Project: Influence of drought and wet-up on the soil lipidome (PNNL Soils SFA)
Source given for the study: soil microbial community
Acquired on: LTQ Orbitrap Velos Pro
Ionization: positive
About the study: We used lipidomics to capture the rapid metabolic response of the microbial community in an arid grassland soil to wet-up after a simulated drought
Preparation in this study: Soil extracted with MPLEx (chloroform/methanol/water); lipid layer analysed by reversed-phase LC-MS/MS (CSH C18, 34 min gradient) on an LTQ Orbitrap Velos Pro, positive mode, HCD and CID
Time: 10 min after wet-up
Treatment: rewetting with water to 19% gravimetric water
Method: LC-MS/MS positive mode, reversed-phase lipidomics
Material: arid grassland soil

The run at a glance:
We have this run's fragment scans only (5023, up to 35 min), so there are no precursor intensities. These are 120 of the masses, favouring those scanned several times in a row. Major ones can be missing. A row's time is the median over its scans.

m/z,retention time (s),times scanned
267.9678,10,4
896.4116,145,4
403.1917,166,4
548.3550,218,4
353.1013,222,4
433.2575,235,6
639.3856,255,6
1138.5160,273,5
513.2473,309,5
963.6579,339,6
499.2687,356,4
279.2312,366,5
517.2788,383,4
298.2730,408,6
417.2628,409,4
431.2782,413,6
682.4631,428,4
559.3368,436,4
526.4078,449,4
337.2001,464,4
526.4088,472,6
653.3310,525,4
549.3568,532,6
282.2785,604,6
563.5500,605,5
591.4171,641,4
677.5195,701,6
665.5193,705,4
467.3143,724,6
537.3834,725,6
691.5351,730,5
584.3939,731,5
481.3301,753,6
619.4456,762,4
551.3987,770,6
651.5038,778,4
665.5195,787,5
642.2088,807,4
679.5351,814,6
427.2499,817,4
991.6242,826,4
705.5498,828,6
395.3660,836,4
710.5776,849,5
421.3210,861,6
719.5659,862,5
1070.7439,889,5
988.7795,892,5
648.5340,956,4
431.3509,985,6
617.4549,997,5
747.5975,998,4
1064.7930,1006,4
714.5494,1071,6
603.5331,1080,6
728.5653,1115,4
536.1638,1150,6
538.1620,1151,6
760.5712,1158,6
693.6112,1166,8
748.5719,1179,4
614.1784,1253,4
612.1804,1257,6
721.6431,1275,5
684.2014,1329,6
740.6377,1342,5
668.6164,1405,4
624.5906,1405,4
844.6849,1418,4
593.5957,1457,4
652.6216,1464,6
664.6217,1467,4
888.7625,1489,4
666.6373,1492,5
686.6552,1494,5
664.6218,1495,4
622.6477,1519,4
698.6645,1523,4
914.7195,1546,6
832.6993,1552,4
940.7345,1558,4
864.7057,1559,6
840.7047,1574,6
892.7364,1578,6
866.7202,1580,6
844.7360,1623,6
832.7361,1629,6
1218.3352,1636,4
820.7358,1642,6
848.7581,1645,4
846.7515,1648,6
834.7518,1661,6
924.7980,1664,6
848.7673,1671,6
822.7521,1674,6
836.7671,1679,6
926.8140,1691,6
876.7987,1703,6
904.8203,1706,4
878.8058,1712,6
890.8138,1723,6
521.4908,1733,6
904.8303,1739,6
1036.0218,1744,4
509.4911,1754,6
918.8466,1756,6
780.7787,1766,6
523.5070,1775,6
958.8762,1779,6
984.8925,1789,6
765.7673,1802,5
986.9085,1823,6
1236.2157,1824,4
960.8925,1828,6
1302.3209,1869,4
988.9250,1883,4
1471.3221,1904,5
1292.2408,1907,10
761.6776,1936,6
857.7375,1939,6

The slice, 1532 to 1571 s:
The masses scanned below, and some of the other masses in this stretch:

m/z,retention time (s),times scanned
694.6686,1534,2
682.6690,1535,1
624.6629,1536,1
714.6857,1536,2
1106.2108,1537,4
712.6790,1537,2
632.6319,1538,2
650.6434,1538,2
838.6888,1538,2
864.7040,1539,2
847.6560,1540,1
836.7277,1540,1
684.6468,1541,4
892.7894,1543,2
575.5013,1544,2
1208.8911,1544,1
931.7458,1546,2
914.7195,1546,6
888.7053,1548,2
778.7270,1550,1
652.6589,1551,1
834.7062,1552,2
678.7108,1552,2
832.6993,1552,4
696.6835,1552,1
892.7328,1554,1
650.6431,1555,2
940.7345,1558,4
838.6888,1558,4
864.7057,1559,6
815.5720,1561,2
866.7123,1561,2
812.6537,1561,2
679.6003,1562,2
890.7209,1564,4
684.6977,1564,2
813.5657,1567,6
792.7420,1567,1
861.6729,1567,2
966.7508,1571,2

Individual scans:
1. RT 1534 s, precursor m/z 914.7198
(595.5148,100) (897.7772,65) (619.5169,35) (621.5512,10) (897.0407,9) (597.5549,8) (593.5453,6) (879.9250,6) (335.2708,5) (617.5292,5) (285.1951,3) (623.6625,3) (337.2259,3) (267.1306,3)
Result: Composition C59H96NO6+; not identified further. This scan alone may not settle the call.
Fragment ions: 619.5169 C38H69NO5+•; 617.5292 C43H69O2+; 335.2708 C25H35+

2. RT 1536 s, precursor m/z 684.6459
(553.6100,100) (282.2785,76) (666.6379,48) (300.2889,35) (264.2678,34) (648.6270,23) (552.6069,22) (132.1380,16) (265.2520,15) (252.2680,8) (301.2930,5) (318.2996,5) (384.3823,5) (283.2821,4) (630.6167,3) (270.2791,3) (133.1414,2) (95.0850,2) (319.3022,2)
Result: Composition C42H86NO5+; not identified further.
Fragment ions: 666.6379 C42H84NO4+ (loss of H2O); 648.6270 C42H82NO3+ (loss of 2 H2O); 552.6069 C37H78NO+; 384.3823 C24H50NO2+; 318.2996 C18H40NO3+; 300.2889 C18H38NO2+; 282.2785 C18H36NO+; 265.2520 C18H33O+; 264.2678 C18H34N+; 252.2680 C17H34N+; 132.1380 C7H18NO+

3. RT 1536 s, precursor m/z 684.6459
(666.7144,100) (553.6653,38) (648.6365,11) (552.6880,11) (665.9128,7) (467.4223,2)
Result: Likely inorganic or metal-containing ion.

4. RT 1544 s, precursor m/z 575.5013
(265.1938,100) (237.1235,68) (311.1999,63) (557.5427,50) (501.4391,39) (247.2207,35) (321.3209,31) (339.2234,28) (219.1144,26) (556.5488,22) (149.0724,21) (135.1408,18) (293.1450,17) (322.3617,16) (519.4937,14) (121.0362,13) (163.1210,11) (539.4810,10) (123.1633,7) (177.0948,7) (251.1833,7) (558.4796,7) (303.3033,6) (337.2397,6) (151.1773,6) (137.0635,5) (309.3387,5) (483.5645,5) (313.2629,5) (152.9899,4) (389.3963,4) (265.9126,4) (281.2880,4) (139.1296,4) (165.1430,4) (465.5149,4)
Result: Ion formula probably C37H67O4+. This scan alone may not settle the call.

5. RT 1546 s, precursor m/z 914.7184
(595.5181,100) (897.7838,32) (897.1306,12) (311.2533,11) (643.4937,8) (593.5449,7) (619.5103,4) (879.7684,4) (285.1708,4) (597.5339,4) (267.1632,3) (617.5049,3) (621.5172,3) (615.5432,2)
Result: Composition C59H96NO6+; not identified further. This scan alone may not settle the call.

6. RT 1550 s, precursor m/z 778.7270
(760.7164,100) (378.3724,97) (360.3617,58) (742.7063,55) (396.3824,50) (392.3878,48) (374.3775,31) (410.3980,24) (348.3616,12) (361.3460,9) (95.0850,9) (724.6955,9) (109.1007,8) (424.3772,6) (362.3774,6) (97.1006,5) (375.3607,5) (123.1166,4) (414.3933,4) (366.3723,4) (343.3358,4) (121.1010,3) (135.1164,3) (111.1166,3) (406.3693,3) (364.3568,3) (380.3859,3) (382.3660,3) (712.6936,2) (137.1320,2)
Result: Tentatively the lipid Cer 49:2;O4 (C49H95NO5, [M+H]+).
Fragment ions: 760.7164 C49H94NO4+ (loss of H2O); 742.7063 C49H92NO3+ (loss of 2 H2O); 724.6955 C49H90NO2+ (loss of 3 H2O); 424.3772 C26H50NO3+; 414.3933 C25H52NO3+; 410.3980 C26H52NO2+; 396.3824 C25H50NO2+; 392.3878 C26H50NO+; 378.3724 C25H48NO+; 375.3607 C26H47O+; 374.3775 C26H48N+; 366.3723 C24H48NO+; 362.3774 C25H48N+; 361.3460 C25H45O+; 360.3617 C25H46N+; 348.3616 C24H46N+; 123.1166 C9H15+; 109.1007 C8H13+; 97.1006 C7H13+; 95.0850 C7H11+

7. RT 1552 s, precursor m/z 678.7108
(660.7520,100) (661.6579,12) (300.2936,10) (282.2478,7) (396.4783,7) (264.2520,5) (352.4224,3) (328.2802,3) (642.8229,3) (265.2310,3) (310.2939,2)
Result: Ion formula probably C45H92NO2+. This scan alone may not settle the call.

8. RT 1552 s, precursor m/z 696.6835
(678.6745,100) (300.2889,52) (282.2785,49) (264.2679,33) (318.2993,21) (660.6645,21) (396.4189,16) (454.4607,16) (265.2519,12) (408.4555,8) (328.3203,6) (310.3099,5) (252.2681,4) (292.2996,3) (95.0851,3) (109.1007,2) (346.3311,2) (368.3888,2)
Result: Tentatively the lipid Cer 44:0;O3 (C44H89NO4, [M+H]+).
Fragment ions: 678.6745 C44H88NO3+ (loss of H2O); 660.6645 C44H86NO2+ (loss of 2 H2O); 454.4607 C29H60NO2+; 408.4555 C28H58N+; 396.4189 C26H54NO+; 328.3203 C20H42NO2+; 318.2993 C18H40NO3+; 310.3099 C20H40NO+; 300.2889 C18H38NO2+; 282.2785 C18H36NO+; 265.2519 C18H33O+; 264.2679 C18H34N+; 252.2681 C17H34N+

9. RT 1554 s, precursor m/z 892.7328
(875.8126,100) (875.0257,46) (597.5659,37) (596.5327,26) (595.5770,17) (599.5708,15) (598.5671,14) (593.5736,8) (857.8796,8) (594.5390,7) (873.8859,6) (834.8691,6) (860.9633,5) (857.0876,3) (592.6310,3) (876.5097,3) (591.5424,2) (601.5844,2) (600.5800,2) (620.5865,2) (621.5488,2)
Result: Ion formula probably C57H98NO6+. This scan alone may not settle the call.

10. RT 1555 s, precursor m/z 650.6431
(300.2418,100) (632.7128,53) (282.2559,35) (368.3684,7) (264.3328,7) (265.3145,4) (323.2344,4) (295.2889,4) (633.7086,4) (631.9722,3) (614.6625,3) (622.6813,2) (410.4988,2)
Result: Ion formula probably C42H84NO3+. This scan alone may not settle the call.

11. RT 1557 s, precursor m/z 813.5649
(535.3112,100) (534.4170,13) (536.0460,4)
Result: Ion formula probably C53H73N4O3+. This scan alone may not settle the call.

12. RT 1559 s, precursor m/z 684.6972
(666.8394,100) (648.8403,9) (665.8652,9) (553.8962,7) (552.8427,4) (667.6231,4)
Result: Likely inorganic or metal-containing ion.

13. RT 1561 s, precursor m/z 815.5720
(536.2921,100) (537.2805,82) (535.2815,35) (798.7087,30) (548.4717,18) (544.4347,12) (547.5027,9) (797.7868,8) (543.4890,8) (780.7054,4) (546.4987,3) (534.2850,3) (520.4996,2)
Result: Ion formula probably C53H73N4O3+. What was isolated is the M+2 isotope of that ion.

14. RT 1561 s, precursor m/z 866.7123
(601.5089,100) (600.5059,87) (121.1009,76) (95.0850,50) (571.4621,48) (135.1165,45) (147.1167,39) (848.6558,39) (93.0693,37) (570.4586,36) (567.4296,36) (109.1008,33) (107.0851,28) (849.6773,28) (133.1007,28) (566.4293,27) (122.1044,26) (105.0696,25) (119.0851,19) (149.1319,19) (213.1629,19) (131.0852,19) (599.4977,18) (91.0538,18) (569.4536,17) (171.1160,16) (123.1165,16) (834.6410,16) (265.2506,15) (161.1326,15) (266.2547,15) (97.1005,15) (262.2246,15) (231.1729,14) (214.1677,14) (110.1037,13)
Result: Ion formula probably C55H94NO6+. What was isolated is the M+2 isotope of that ion.

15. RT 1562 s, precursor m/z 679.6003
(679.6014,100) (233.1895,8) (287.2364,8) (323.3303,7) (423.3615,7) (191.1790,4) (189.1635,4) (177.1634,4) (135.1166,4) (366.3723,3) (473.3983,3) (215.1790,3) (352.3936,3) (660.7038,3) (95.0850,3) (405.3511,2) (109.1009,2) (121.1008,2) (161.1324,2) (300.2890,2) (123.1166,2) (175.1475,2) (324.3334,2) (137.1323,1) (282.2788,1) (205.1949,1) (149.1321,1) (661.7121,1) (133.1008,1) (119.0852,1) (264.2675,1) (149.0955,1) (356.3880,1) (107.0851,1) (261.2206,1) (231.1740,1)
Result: [M+H]+ of C46H78O3; a weak lead is CCCCCCCCCCCCCCCC(=O)OC1CCC2(C)C(CCC3(C)C2C(=O)C=C2C4C(C)C(C)CCC4(C)CCC23C)C1(C)C or something close to it.
Fragment ions: 679.6014 precursor; 473.3983 C31H53O3+; 423.3615 C30H47O+; 405.3511 C30H45+; 323.3303 C22H43O+; 287.2364 C20H31O+; 261.2206 C18H29O+; 233.1895 C16H25O+; 231.1740 C16H23O+; 215.1790 C16H23+; 205.1949 C15H25+; 191.1790 C14H23+; 189.1635 C14H21+; 177.1634 C13H21+; 175.1475 C13H19+; 161.1324 C12H17+; 149.1321 C11H17+; 149.0955 C10H13O+; 137.1323 C10H17+; 135.1166 C10H15+; 133.1008 C10H13+; 123.1166 C9H15+; 121.1008 C9H13+; 119.0852 C9H11+; 109.1009 C8H13+; 107.0851 C8H11+; 95.0850 C7H11+

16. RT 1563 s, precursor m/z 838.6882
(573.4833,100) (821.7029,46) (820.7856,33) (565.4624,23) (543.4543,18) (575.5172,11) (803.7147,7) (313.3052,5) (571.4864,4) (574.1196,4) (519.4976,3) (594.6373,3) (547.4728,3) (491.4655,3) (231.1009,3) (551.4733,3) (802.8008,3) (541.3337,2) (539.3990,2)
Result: Ion formula probably C53H92NO6+.

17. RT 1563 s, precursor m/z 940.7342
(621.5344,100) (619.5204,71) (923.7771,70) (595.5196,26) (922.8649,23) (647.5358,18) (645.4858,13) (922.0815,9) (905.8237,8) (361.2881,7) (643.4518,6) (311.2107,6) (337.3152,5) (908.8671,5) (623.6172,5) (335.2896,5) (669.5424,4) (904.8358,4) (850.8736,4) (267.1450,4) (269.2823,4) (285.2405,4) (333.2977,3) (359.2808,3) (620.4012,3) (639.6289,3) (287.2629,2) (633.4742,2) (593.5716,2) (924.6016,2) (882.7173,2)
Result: Ion formula probably C61H98NO6+.

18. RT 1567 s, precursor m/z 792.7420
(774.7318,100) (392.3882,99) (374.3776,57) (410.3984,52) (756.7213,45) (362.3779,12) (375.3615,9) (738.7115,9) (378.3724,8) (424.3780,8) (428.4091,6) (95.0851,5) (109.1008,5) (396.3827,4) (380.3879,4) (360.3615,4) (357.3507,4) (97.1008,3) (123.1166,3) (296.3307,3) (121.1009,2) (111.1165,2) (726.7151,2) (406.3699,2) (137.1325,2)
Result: Tentatively the lipid Cer 50:2;O4 (C50H97NO5, [M+H]+).
Fragment ions: 774.7318 C50H96NO4+ (loss of H2O); 756.7213 C50H94NO3+ (loss of 2 H2O); 738.7115 C50H92NO2+ (loss of 3 H2O); 428.4091 C26H54NO3+; 424.3780 C26H50NO3+; 410.3984 C26H52NO2+; 396.3827 C25H50NO2+; 392.3882 C26H50NO+; 380.3879 C25H50NO+; 378.3724 C25H48NO+; 375.3615 C26H47O+; 374.3776 C26H48N+; 362.3779 C25H48N+; 109.1008 C8H13+; 95.0851 C7H11+

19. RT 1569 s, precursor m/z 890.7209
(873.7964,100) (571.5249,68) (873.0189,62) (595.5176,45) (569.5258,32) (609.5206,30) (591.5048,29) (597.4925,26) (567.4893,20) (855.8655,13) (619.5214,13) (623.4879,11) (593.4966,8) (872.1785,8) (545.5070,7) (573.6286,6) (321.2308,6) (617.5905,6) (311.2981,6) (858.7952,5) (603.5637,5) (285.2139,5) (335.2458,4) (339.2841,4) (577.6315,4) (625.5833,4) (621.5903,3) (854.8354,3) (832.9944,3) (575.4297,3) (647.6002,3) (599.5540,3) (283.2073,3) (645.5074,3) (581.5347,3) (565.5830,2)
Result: Ion formula probably C57H96NO6+. Class: Glycerolipids.
Fragment ions: 623.4879 C40H65NO4+•; 609.5206 C41H69O3+; 571.5249 C42H67+; 569.5258 C39H69O2+; 567.4893 C42H63+; 545.5070 C40H65+

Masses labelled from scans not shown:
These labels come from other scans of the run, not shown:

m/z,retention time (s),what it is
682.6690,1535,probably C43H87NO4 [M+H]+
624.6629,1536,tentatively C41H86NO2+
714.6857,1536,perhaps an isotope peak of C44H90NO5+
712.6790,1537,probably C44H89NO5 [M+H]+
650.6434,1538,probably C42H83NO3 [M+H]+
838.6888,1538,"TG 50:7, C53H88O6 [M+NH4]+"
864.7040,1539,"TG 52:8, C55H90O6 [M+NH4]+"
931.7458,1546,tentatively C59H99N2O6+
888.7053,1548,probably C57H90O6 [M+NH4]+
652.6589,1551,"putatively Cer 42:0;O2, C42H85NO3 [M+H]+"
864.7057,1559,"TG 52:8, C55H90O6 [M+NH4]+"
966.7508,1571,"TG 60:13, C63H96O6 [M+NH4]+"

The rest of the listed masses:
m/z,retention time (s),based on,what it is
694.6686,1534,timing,probably [M+H-H2O]+ of the molecule that gives 712.6790 (C44H89NO5)
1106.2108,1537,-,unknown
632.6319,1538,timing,probably [M+H-H2O]+ of the molecule that gives 650.6434 (C42H83NO3)
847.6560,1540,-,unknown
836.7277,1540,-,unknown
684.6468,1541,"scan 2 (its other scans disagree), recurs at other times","C42H86NO5+ (perhaps background, or a peak's tail)"
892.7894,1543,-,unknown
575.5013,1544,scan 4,tentatively C37H67O4+
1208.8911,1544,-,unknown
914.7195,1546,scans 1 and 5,probably C59H96NO6+
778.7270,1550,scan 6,"tentatively Cer 49:2;O4, C49H95NO5 [M+H]+"
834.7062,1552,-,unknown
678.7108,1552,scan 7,tentatively C45H92NO2+
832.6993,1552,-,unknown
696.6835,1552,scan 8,"tentatively Cer 44:0;O3, C44H89NO4 [M+H]+"
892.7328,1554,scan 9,tentatively C57H98NO6+
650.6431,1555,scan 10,tentatively C42H84NO3+
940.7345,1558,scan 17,tentatively C61H98NO6+
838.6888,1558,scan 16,tentatively C53H92NO6+
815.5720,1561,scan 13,perhaps an isotope peak of C53H73N4O3+
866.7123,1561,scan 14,perhaps an isotope peak of C55H94NO6+
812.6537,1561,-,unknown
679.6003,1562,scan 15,"tentatively CCCCCCCCCCCCCCCC(=O)OC1CCC2(C)C(CCC3(C)C2C(=O)C=C2C4C(C)C(C)CCC4(C)CCC23C)C1(C)C or an isomer, C46H78O3 [M+H]+"
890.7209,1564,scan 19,tentatively C57H96NO6+
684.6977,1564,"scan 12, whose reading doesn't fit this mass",unknown
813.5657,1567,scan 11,tentatively C53H73N4O3+
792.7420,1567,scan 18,"tentatively Cer 50:2;O4, C50H97NO5 [M+H]+"
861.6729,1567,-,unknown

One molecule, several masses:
- At 1537 s, 2 masses probably come from one molecule, C44H89NO5: 712.6790 [M+H]+ and 694.6686 [M+H-H2O]+.
- At 1538 s, 2 masses probably come from one molecule, C42H83NO3: 650.6434 [M+H]+ and 632.6319 [M+H-H2O]+.